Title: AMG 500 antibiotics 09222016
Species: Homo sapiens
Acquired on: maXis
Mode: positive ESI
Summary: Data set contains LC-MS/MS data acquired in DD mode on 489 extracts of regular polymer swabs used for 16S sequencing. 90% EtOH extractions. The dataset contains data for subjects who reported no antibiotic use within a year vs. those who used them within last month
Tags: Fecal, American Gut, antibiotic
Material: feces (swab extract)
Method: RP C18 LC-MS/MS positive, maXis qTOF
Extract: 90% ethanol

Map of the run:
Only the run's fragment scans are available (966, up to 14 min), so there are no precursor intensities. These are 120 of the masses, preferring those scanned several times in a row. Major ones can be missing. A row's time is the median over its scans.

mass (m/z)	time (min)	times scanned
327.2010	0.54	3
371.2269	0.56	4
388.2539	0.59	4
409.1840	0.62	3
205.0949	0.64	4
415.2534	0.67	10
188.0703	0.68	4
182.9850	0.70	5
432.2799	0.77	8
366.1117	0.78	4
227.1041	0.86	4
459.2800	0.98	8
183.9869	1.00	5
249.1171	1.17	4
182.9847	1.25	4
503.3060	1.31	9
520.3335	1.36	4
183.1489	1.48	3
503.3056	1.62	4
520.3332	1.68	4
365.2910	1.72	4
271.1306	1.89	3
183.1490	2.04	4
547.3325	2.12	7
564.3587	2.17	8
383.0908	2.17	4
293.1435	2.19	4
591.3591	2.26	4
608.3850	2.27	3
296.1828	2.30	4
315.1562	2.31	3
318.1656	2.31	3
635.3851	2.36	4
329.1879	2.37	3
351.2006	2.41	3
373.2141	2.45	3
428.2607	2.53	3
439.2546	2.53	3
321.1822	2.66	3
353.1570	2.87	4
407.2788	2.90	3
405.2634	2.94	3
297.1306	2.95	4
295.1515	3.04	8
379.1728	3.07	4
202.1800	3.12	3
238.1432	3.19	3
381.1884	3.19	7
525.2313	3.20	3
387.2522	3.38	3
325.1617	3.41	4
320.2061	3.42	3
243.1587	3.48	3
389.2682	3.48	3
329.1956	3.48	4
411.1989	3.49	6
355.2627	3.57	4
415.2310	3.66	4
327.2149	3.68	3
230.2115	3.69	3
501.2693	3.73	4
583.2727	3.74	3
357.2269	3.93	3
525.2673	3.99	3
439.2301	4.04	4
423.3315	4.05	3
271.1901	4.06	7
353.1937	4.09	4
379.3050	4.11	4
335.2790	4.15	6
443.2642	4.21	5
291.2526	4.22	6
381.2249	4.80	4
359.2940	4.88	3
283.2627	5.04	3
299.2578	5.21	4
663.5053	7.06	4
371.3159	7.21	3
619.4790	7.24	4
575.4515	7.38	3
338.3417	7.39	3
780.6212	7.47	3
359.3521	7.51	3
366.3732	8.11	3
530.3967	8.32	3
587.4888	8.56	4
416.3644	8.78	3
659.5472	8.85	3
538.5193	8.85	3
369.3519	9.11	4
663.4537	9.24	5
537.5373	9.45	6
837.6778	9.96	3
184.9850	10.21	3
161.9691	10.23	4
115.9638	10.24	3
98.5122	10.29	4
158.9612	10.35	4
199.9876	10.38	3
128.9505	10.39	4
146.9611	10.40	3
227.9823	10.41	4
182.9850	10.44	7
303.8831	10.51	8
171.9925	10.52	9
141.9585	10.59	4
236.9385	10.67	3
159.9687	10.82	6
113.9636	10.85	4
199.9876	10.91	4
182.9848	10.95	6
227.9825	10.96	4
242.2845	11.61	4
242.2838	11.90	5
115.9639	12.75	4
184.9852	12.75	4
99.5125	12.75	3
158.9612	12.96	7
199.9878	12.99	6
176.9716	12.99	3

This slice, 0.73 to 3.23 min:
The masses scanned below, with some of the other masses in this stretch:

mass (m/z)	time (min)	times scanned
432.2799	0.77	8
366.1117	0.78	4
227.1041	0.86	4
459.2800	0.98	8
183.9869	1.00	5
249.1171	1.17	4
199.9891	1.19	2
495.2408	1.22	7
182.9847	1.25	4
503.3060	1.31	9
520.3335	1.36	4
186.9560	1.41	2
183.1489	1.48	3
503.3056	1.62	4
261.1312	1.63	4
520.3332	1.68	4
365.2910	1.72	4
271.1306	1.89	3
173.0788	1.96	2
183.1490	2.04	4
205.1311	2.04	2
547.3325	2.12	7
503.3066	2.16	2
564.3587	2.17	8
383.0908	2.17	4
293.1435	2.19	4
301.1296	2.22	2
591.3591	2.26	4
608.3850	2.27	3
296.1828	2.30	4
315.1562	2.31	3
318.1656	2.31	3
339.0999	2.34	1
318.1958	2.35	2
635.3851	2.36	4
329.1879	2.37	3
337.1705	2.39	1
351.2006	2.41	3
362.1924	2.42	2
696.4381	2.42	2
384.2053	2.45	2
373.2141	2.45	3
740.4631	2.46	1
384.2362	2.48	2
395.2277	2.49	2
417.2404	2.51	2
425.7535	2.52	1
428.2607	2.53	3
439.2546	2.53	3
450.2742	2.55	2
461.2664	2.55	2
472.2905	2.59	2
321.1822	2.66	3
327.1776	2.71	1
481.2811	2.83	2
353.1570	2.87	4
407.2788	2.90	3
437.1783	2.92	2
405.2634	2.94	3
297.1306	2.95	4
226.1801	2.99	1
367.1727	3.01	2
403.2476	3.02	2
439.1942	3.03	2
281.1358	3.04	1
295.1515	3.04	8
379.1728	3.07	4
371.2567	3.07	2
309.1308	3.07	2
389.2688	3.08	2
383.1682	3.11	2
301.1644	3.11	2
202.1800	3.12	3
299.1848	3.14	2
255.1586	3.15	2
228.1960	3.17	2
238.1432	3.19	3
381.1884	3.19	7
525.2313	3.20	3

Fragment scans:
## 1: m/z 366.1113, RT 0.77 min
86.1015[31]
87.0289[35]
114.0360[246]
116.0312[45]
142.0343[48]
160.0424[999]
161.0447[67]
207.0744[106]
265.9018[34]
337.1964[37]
Likely formula C16H19N3O5S ([M+H]+, ion C16H20N3O5S+). A better scan would help confirm this. Estimated probability 0.85.
Assigned peaks: 114.0360 C5H8NS+; 160.0424 C6H10NO2S+
Ranked candidates for C16H19N3O5S [M+H]+: Amoxicillin, CC1(C)SC2C(NC(=O)C(N)c3ccc(O)cc3)C(=O)N2C1C(=O)O, p=16%; none of these, p=84%

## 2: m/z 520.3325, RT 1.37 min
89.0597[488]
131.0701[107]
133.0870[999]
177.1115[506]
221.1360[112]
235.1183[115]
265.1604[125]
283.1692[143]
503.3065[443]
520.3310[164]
Ion formula C22H50NO12+; adduct and structure open. Estimated probability 0.94. Class: Organooxygen compounds.
Assigned peaks: 89.0597 C4H9O2+; 131.0701 C6H11O3+; 177.1115 C8H17O4+; 235.1183 C10H19O6+; 283.1692 C19H23O2+; 503.3065 C22H47O12+ (loss of NH3); 520.3310 C22H50NO12+ precursor

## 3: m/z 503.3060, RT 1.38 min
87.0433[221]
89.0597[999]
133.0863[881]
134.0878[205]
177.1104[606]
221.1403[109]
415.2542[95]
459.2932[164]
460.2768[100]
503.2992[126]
[M+H]+ of C22H46O12, probably undecaethylene glycol, OCCOCCOCCOCCOCCOCCOCCOCCOCCOCCOCCO. Estimated probability 0.78. Class: Organooxygen compounds. A better scan would help confirm this.
Assigned peaks: 87.0433 C4H7O2+; 89.0597 C4H9O2+ from *CCOCCO; 133.0863 C6H13O3+ from *CCOCCOCCO; 415.2542 C18H39O10+ from *OCCOCCOCCOCCOCCOCCOCCOCCOCCO
Ranked candidates for C22H46O12 [M+H]+: undecaethylene glycol, OCCOCCOCCOCCOCCOCCOCCOCCOCCOCCOCCO, p=78%; none of these, p=22%

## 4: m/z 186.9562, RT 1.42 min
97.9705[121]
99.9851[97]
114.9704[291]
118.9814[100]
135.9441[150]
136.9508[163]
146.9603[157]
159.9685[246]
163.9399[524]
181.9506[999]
Likely inorganic or metal-containing ion. Estimated probability 0.80.

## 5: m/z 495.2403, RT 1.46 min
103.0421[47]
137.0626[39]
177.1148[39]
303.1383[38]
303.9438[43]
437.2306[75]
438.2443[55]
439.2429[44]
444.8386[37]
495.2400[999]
Tentative composition C20H40NaO12+. This ion alone may not settle the call.

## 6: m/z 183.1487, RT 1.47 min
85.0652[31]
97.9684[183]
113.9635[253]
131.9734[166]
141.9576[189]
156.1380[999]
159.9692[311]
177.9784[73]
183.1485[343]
Likely formula C10H18N2O ([M+H]+, ion C10H19N2O+).

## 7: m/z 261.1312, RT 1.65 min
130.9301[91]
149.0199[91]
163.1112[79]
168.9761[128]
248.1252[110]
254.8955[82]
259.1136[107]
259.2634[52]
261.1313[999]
Tentative composition C10H22NaO6+. This ion alone may not settle the call.

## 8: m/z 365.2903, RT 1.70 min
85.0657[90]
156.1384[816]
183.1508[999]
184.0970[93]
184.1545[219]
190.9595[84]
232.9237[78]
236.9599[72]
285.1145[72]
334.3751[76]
Tentative composition C20H37N4O2+. This ion alone may not settle the call.

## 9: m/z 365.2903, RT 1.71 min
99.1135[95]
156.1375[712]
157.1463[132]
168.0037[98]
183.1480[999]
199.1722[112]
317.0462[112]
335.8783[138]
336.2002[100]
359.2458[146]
Ion formula C20H37N4O2+; adduct and structure open. A better scan would help confirm this. Estimated probability 0.94.
Assigned peaks: 156.1375 C9H18NO+; 183.1480 C10H19N2O+

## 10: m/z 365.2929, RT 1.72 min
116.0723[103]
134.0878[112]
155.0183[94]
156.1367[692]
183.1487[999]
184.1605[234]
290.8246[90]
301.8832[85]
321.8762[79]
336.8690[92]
Tentative composition C20H37N4O2+. A better scan would help confirm this. Estimated probability 0.73.
Assigned peaks: 183.1487 C10H19N2O+

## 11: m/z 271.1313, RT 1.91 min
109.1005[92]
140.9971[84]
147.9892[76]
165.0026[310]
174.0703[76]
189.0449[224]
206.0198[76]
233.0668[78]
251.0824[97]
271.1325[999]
By mass alone: 109.1005 C8H13+.

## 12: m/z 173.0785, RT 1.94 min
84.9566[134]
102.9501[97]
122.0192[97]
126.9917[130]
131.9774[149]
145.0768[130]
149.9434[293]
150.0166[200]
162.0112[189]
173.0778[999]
Likely inorganic or metal-containing ion. A better scan would help confirm this. Estimated probability 0.66.

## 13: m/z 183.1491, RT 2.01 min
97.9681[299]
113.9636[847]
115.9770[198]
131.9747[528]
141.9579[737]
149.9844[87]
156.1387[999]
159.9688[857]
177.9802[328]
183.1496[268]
Likely formula C10H18N2O ([M+H]+, ion C10H19N2O+). Some main peaks are unassigned, so the spectrum may be mixed.

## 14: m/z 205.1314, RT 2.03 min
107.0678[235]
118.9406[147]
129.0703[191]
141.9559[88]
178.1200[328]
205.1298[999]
Elutes with scan 13, and the two masses fit one molecule, C10H18N2O, as [M+H]+ there and [M+Na]+ here. The ion is then C10H18N2NaO+.

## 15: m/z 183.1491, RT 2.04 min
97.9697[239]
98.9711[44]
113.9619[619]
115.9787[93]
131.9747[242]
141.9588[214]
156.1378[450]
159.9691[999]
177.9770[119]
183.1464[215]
Likely formula C10H18N2O ([M+H]+, ion C10H19N2O+). Some main peaks are unassigned, so the spectrum may be mixed.

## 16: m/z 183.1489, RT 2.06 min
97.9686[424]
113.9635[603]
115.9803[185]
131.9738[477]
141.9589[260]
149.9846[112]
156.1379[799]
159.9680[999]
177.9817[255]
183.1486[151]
Likely formula C10H18N2O ([M+H]+, ion C10H19N2O+). Some main peaks are unassigned, so the spectrum may be mixed.

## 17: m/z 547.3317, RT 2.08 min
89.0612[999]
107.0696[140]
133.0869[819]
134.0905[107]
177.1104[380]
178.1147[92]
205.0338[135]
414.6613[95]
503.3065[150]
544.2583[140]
Ion formula C24H51O13+; adduct and structure open.

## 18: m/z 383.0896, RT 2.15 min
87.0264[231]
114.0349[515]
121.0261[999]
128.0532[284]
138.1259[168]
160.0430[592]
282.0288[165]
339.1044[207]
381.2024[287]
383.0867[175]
Ion formula C16H19N2O7S+; adduct and structure open. A better scan would help confirm this.

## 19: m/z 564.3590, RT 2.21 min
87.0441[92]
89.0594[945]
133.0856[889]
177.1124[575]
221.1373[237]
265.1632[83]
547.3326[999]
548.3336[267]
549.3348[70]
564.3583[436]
Tentative: dodecaethylene glycol (C24H50O13, [M+NH4]+), OCCOCCOCCOCCOCCOCCOCCOCCOCCOCCOCCOCCO, or a close isomer. Belongs to Organic oxygen compounds / Organooxygen compounds.
Assigned peaks: 87.0441 C4H7O2+; 89.0594 C4H9O2+; 133.0856 C6H13O3+; 177.1124 C8H17O4+; 221.1373 C10H21O5+; 265.1632 C12H25O6+; 547.3326 C24H51O13+ (loss of NH3); 564.3583 C24H54NO13+ precursor

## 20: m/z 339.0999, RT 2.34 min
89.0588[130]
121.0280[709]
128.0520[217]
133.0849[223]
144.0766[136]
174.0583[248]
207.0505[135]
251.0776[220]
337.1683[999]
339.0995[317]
Likely formula C15H18N2O5S ([M+H]+, ion C15H19N2O5S+). Estimated probability 0.84. Class: Carboxylic acids and derivatives. A better scan would help confirm this.
Assigned peaks: 89.0588 C4H9O2+; 121.0280 C7H5O2+; 128.0520 C6H10NS+; 133.0849 C6H13O3+; 174.0583 C7H12NO2S+; 251.0776 C12H13NO5+•; 339.0995 C15H19N2O5S+ precursor
Ranked candidates for C15H18N2O5S [M+H]+: CC1(C)SC(CNC(=O)C(=O)c2ccc(O)cc2)NC1C(=O)O (in silico), p=10%; CC1(C)SC(C(C=O)NC(=O)c2ccccc2O)NC1C(=O)O (in silico), p=4%; none of these, p=86%

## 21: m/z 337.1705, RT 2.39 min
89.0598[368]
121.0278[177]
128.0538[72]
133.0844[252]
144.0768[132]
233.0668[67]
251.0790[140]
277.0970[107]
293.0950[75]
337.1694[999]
By mass alone: 89.0598 C4H9O2+. Commonly read as 89.0598 (polyethylene glycol unit), though other structures fit.

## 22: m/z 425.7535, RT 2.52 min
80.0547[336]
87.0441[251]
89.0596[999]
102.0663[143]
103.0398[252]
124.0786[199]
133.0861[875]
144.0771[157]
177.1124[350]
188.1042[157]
By mass alone: 133.0861 C6H13O3+, 103.0398 C4H7O3+, 89.0596 C4H9O2+, 87.0441 C4H7O2+. Commonly read as 133.0861 (polyethylene glycol unit), 89.0596 (polyethylene glycol unit), though other structures fit.

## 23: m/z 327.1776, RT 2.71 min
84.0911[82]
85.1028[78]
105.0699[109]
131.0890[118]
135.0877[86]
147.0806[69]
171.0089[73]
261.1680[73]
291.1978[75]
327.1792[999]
By mass alone: 105.0699 C8H9+.

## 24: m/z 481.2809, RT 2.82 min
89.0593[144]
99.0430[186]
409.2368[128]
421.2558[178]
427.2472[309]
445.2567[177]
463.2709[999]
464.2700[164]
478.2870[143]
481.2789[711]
Tentative composition C26H41O8+. A better scan would help confirm this. Estimated probability 0.73.
Assigned peaks: 89.0593 C4H9O2+; 99.0430 C5H7O2+; 409.2368 C26H33O4+; 421.2558 C24H37O6+ (loss of C2H4O2); 427.2472 C26H35O5+ (loss of 3 H2O); 445.2567 C26H37O6+ (loss of 2 H2O); 463.2709 C26H39O7+ (loss of H2O); 481.2789 C26H41O8+ precursor

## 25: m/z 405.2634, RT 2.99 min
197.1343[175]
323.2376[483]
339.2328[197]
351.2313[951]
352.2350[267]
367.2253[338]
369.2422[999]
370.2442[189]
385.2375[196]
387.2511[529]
[M+H]+ of C24H36O5. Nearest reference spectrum 3a-7,12-diketo-cholanic-acid, CC(CCC(=O)O)C1CCC2C3C(=O)CC4CC(O)CCC4(C)C3CC(=O)C12C; the fit is partial, so an isomer is as likely. (Lipids and lipid-like molecules > Steroids and steroid derivatives).
Assigned peaks: 323.2376 C23H31O+; 351.2313 C24H31O2+ (loss of 3 H2O); 369.2422 C24H33O3+ (loss of 2 H2O); 387.2511 C24H35O4+ (loss of H2O)

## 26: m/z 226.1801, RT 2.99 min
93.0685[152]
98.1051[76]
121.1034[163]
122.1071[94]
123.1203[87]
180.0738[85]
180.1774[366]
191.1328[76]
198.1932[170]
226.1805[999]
Tentative composition C13H24NO2+.

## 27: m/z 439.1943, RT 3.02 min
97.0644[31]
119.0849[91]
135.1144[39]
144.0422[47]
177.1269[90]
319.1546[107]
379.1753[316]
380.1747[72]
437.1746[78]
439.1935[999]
Likely formula C20H32O9 ([M+Na]+, ion C20H32NaO9+). Estimated probability 0.94. Class: Carboxylic acids and derivatives.
Assigned peaks: 97.0644 C6H9O+; 119.0849 C9H11+; 177.1269 C12H17O+; 319.1546 C18H23O5+; 379.1753 C20H27O7+; 439.1935 C20H32NaO9+ precursor
Ranked candidates for C20H32O9 [M+Na]+: CCCCC(OC(C)=O)C(OC(C)=O)C(OC(C)=O)C(CCCC=O)OC(C)=O, p=8%; CC(=O)OC(C)CC(CC(CC1CC(OC(C)=O)CCO1)OC(C)=O)OC(C)=O, p=7%; none of these, p=85%

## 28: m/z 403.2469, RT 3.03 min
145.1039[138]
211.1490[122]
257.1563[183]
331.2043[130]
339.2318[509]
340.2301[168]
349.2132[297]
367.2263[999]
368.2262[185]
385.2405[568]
Ion formula C24H35O5+; adduct and structure open. A better scan would help confirm this.

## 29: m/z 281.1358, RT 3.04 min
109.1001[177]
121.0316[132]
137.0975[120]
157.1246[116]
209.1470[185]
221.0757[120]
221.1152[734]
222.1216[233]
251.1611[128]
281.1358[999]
Tentative composition C13H22NaO5+. This ion alone may not settle the call.

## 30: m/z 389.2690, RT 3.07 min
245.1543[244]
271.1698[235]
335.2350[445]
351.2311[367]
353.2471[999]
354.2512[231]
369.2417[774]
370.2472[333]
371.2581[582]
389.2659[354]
Ion formula C24H37O4+; adduct and structure open. Estimated probability 1.00. Class: Steroids and steroid derivatives.
Assigned peaks: 245.1543 C16H21O2+; 271.1698 C18H23O2+; 335.2350 C24H31O+ (loss of 3 H2O); 353.2471 C24H33O2+ (loss of 2 H2O); 371.2581 C24H35O3+ (loss of H2O); 389.2659 C24H37O4+ precursor

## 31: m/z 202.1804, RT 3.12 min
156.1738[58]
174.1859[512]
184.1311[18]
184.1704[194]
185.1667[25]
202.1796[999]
Likely formula C11H23NO2 ([M+H]+, ion C11H24NO2+). Estimated probability 0.97.
Assigned peaks: 156.1738 C10H22N+ (loss of CH2O2); 174.1859 C10H24NO+ (loss of CO); 184.1704 C11H22NO+ (loss of H2O); 202.1796 C11H24NO2+ precursor
Ranked candidates for C11H23NO2 [M+H]+: CCCCCCCCN(C=O)CCO (in silico), p=18%; none of these, p=82%

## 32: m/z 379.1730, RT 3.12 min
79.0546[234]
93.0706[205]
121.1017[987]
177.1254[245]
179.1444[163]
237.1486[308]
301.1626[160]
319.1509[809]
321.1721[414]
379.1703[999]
Likely formula C18H28O7 ([M+Na]+, ion C18H28NaO7+). Estimated probability 0.95. Class: Carboxylic acids and derivatives.
Assigned peaks: 79.0546 C6H7+; 93.0706 C7H9+; 121.1017 C9H13+; 177.1254 C10H18NaO+; 237.1486 C14H21O3+; 319.1509 C16H24NaO5+ (loss of C2H4O2); 379.1703 C18H28NaO7+ precursor

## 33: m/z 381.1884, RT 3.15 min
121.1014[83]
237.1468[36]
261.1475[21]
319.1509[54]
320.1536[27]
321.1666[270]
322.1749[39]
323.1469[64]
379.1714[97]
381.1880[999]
Likely formula C18H30O7 ([M+Na]+, ion C18H30NaO7+). Estimated probability 0.97.
Assigned peaks: 121.1014 C9H13+; 237.1468 C12H22NaO3+; 319.1509 C16H24NaO5+ (loss of C2H6O2); 321.1666 C16H26NaO5+ (loss of C2H4O2); 381.1880 C18H30NaO7+ precursor
Ranked candidates for C18H30O7 [M+Na]+: 2-[6-(2,4-diacetyloxybutyl)-3-methyloxan-2-yl]ethyl acetate, CC(=O)OCCC(CC1CCC(C)C(CCOC(C)=O)O1)OC(C)=O, p=16%; none of these, p=84%

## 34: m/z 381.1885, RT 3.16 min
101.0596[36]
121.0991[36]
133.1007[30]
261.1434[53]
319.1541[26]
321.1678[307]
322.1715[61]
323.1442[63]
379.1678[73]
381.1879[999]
Likely formula C18H30O7 ([M+Na]+, ion C18H30NaO7+). Estimated probability 0.94. Class: Carboxylic acids and derivatives.
Assigned peaks: 101.0596 C5H9O2+; 133.1007 C10H13+; 321.1678 C16H26NaO5+ (loss of C2H4O2); 323.1442 C15H24NaO6+ (loss of C3H6O); 381.1879 C18H30NaO7+ precursor
Ranked candidates for C18H30O7 [M+Na]+: 2-[6-(2,4-diacetyloxybutyl)-3-methyloxan-2-yl]ethyl acetate, CC(=O)OCCC(CC1CCC(C)C(CCOC(C)=O)O1)OC(C)=O, p=18%; none of these, p=82%

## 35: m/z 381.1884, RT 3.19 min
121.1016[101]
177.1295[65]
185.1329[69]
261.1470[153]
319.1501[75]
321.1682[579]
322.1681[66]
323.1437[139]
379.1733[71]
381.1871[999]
Likely formula C18H30O7 ([M+Na]+, ion C18H30NaO7+). Estimated probability 0.92.
Assigned peaks: 121.1016 C9H13+; 185.1329 C14H17+; 319.1501 C16H24NaO5+ (loss of C2H6O2); 381.1871 C18H30NaO7+ precursor
Ranked candidates for C18H30O7 [M+Na]+: 2-[6-(2,4-diacetyloxybutyl)-3-methyloxan-2-yl]ethyl acetate, CC(=O)OCCC(CC1CCC(C)C(CCOC(C)=O)O1)OC(C)=O, p=18%; none of these, p=82%

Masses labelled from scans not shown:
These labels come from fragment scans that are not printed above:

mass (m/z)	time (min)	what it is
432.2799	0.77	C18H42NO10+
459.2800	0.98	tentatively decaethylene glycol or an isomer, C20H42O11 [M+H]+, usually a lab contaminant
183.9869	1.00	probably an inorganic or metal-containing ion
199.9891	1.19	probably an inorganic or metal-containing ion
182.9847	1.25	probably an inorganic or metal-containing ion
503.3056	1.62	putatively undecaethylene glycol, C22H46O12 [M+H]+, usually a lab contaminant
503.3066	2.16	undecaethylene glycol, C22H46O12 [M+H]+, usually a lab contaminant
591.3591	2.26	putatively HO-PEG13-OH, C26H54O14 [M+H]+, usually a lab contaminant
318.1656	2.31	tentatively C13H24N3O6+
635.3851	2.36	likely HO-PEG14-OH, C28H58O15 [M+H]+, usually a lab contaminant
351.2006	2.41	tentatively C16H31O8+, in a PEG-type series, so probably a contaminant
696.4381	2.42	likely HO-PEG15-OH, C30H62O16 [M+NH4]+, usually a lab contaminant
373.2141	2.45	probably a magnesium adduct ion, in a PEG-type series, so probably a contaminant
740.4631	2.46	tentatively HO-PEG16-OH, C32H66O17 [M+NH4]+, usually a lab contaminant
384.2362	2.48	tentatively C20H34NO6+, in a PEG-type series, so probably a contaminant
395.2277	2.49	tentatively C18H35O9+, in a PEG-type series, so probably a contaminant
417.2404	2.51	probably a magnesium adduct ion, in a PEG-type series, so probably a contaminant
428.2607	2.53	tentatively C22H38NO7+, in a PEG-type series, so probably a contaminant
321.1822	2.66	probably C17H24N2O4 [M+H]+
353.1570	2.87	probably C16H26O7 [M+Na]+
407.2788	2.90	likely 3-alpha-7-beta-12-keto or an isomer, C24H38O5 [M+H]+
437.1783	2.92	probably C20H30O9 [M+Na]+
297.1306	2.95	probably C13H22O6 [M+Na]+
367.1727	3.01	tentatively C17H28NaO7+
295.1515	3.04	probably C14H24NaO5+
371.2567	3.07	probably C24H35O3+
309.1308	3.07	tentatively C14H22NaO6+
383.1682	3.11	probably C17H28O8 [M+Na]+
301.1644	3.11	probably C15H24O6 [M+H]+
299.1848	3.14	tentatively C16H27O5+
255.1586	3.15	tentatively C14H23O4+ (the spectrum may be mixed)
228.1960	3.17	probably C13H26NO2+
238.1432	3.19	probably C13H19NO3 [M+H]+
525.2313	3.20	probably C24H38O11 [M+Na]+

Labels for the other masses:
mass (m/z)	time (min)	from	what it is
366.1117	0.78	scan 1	probably C16H19N3O5S [M+H]+
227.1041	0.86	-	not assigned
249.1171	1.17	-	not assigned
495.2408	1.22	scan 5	tentatively C20H40NaO12+
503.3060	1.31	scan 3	likely undecaethylene glycol, C22H46O12 [M+H]+, usually a lab contaminant
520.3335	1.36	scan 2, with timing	probably [M+NH4]+ of the molecule that gives 503.3060 (likely undecaethylene glycol), usually a lab contaminant
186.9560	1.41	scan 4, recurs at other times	probably an inorganic or metal-containing ion (perhaps background, or a peak's tail)
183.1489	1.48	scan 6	probably C10H18N2O [M+H]+
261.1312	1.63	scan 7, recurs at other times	tentatively C10H22NaO6+ (perhaps background, or a peak's tail)
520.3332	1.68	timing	probably [M+NH4]+ of the molecule that gives 503.3056 (putatively undecaethylene glycol), usually a lab contaminant
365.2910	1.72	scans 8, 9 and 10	tentatively C20H37N4O2+
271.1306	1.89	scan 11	not assigned
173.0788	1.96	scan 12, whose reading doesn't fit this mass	not assigned
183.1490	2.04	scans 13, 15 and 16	probably C10H18N2O [M+H]+ (the spectrum may be mixed)
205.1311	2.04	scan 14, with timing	probably [M+Na]+ of the molecule that gives 183.1490 (C10H18N2O)
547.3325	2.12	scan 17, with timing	probably [M+H]+ of the molecule that gives 564.3587 (tentatively dodecaethylene glycol or an isomer), usually a lab contaminant
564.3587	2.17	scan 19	tentatively dodecaethylene glycol or an isomer, C24H50O13 [M+NH4]+, usually a lab contaminant
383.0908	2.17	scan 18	probably C16H19N2O7S+
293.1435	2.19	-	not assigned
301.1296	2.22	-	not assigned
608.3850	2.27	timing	probably [M+NH4]+ of the molecule that gives 591.3591 (putatively HO-PEG13-OH), usually a lab contaminant
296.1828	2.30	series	likely a PEG-type polymer or detergent, one of a series 44.026 Da apart in neutral mass
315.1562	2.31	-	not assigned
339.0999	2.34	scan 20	probably C15H18N2O5S [M+H]+
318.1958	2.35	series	likely a PEG-type polymer or detergent, one of a series 44.026 Da apart in neutral mass
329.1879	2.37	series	likely a PEG-type polymer or detergent, one of a series 44.026 Da apart in neutral mass
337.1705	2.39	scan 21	not assigned
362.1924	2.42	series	likely a PEG-type polymer or detergent, one of a series 44.026 Da apart in neutral mass
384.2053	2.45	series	likely a PEG-type polymer or detergent, one of a series 44.026 Da apart in neutral mass
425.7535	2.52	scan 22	not assigned
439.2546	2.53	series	likely a PEG-type polymer or detergent, one of a series 44.026 Da apart in neutral mass
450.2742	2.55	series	likely a PEG-type polymer or detergent, one of a series 44.026 Da apart in neutral mass
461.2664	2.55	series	likely a PEG-type polymer or detergent, one of a series 44.026 Da apart in neutral mass
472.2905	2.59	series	likely a PEG-type polymer or detergent, one of a series 44.026 Da apart in neutral mass
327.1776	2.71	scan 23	not assigned
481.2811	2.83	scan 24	tentatively C26H41O8+
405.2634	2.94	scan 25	tentatively 3a-7,12-diketo-cholanic-acid or an isomer, C24H36O5 [M+H]+
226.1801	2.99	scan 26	tentatively C13H24NO2+
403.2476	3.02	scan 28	probably C24H35O5+
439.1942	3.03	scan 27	probably C20H32O9 [M+Na]+
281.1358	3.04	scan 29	tentatively C13H22NaO5+
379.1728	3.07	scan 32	probably C18H28O7 [M+Na]+
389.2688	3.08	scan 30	C24H37O4+
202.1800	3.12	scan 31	probably C11H23NO2 [M+H]+
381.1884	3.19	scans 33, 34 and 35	probably C18H30O7 [M+Na]+

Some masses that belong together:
- At 1.31 min, 2 masses probably come from one molecule, likely undecaethylene glycol (C22H46O12), usually a lab contaminant: 503.3060 [M+H]+ and 520.3335 [M+NH4]+.
- At 1.62 min, 2 masses probably come from one molecule, putatively undecaethylene glycol (C22H46O12), usually a lab contaminant: 503.3056 [M+H]+ and 520.3332 [M+NH4]+.
- At 2.04 min, 2 masses probably come from one molecule, C10H18N2O: 183.1490 [M+H]+ and 205.1311 [M+Na]+.
- At 2.17 min, 2 masses probably come from one molecule, tentatively dodecaethylene glycol or an isomer (C24H50O13), usually a lab contaminant: 564.3587 [M+NH4]+ and 547.3325 [M+H]+.
- At 2.26 min, 2 masses probably come from one molecule, putatively HO-PEG13-OH (C26H54O14), usually a lab contaminant: 591.3591 [M+H]+ and 608.3850 [M+NH4]+.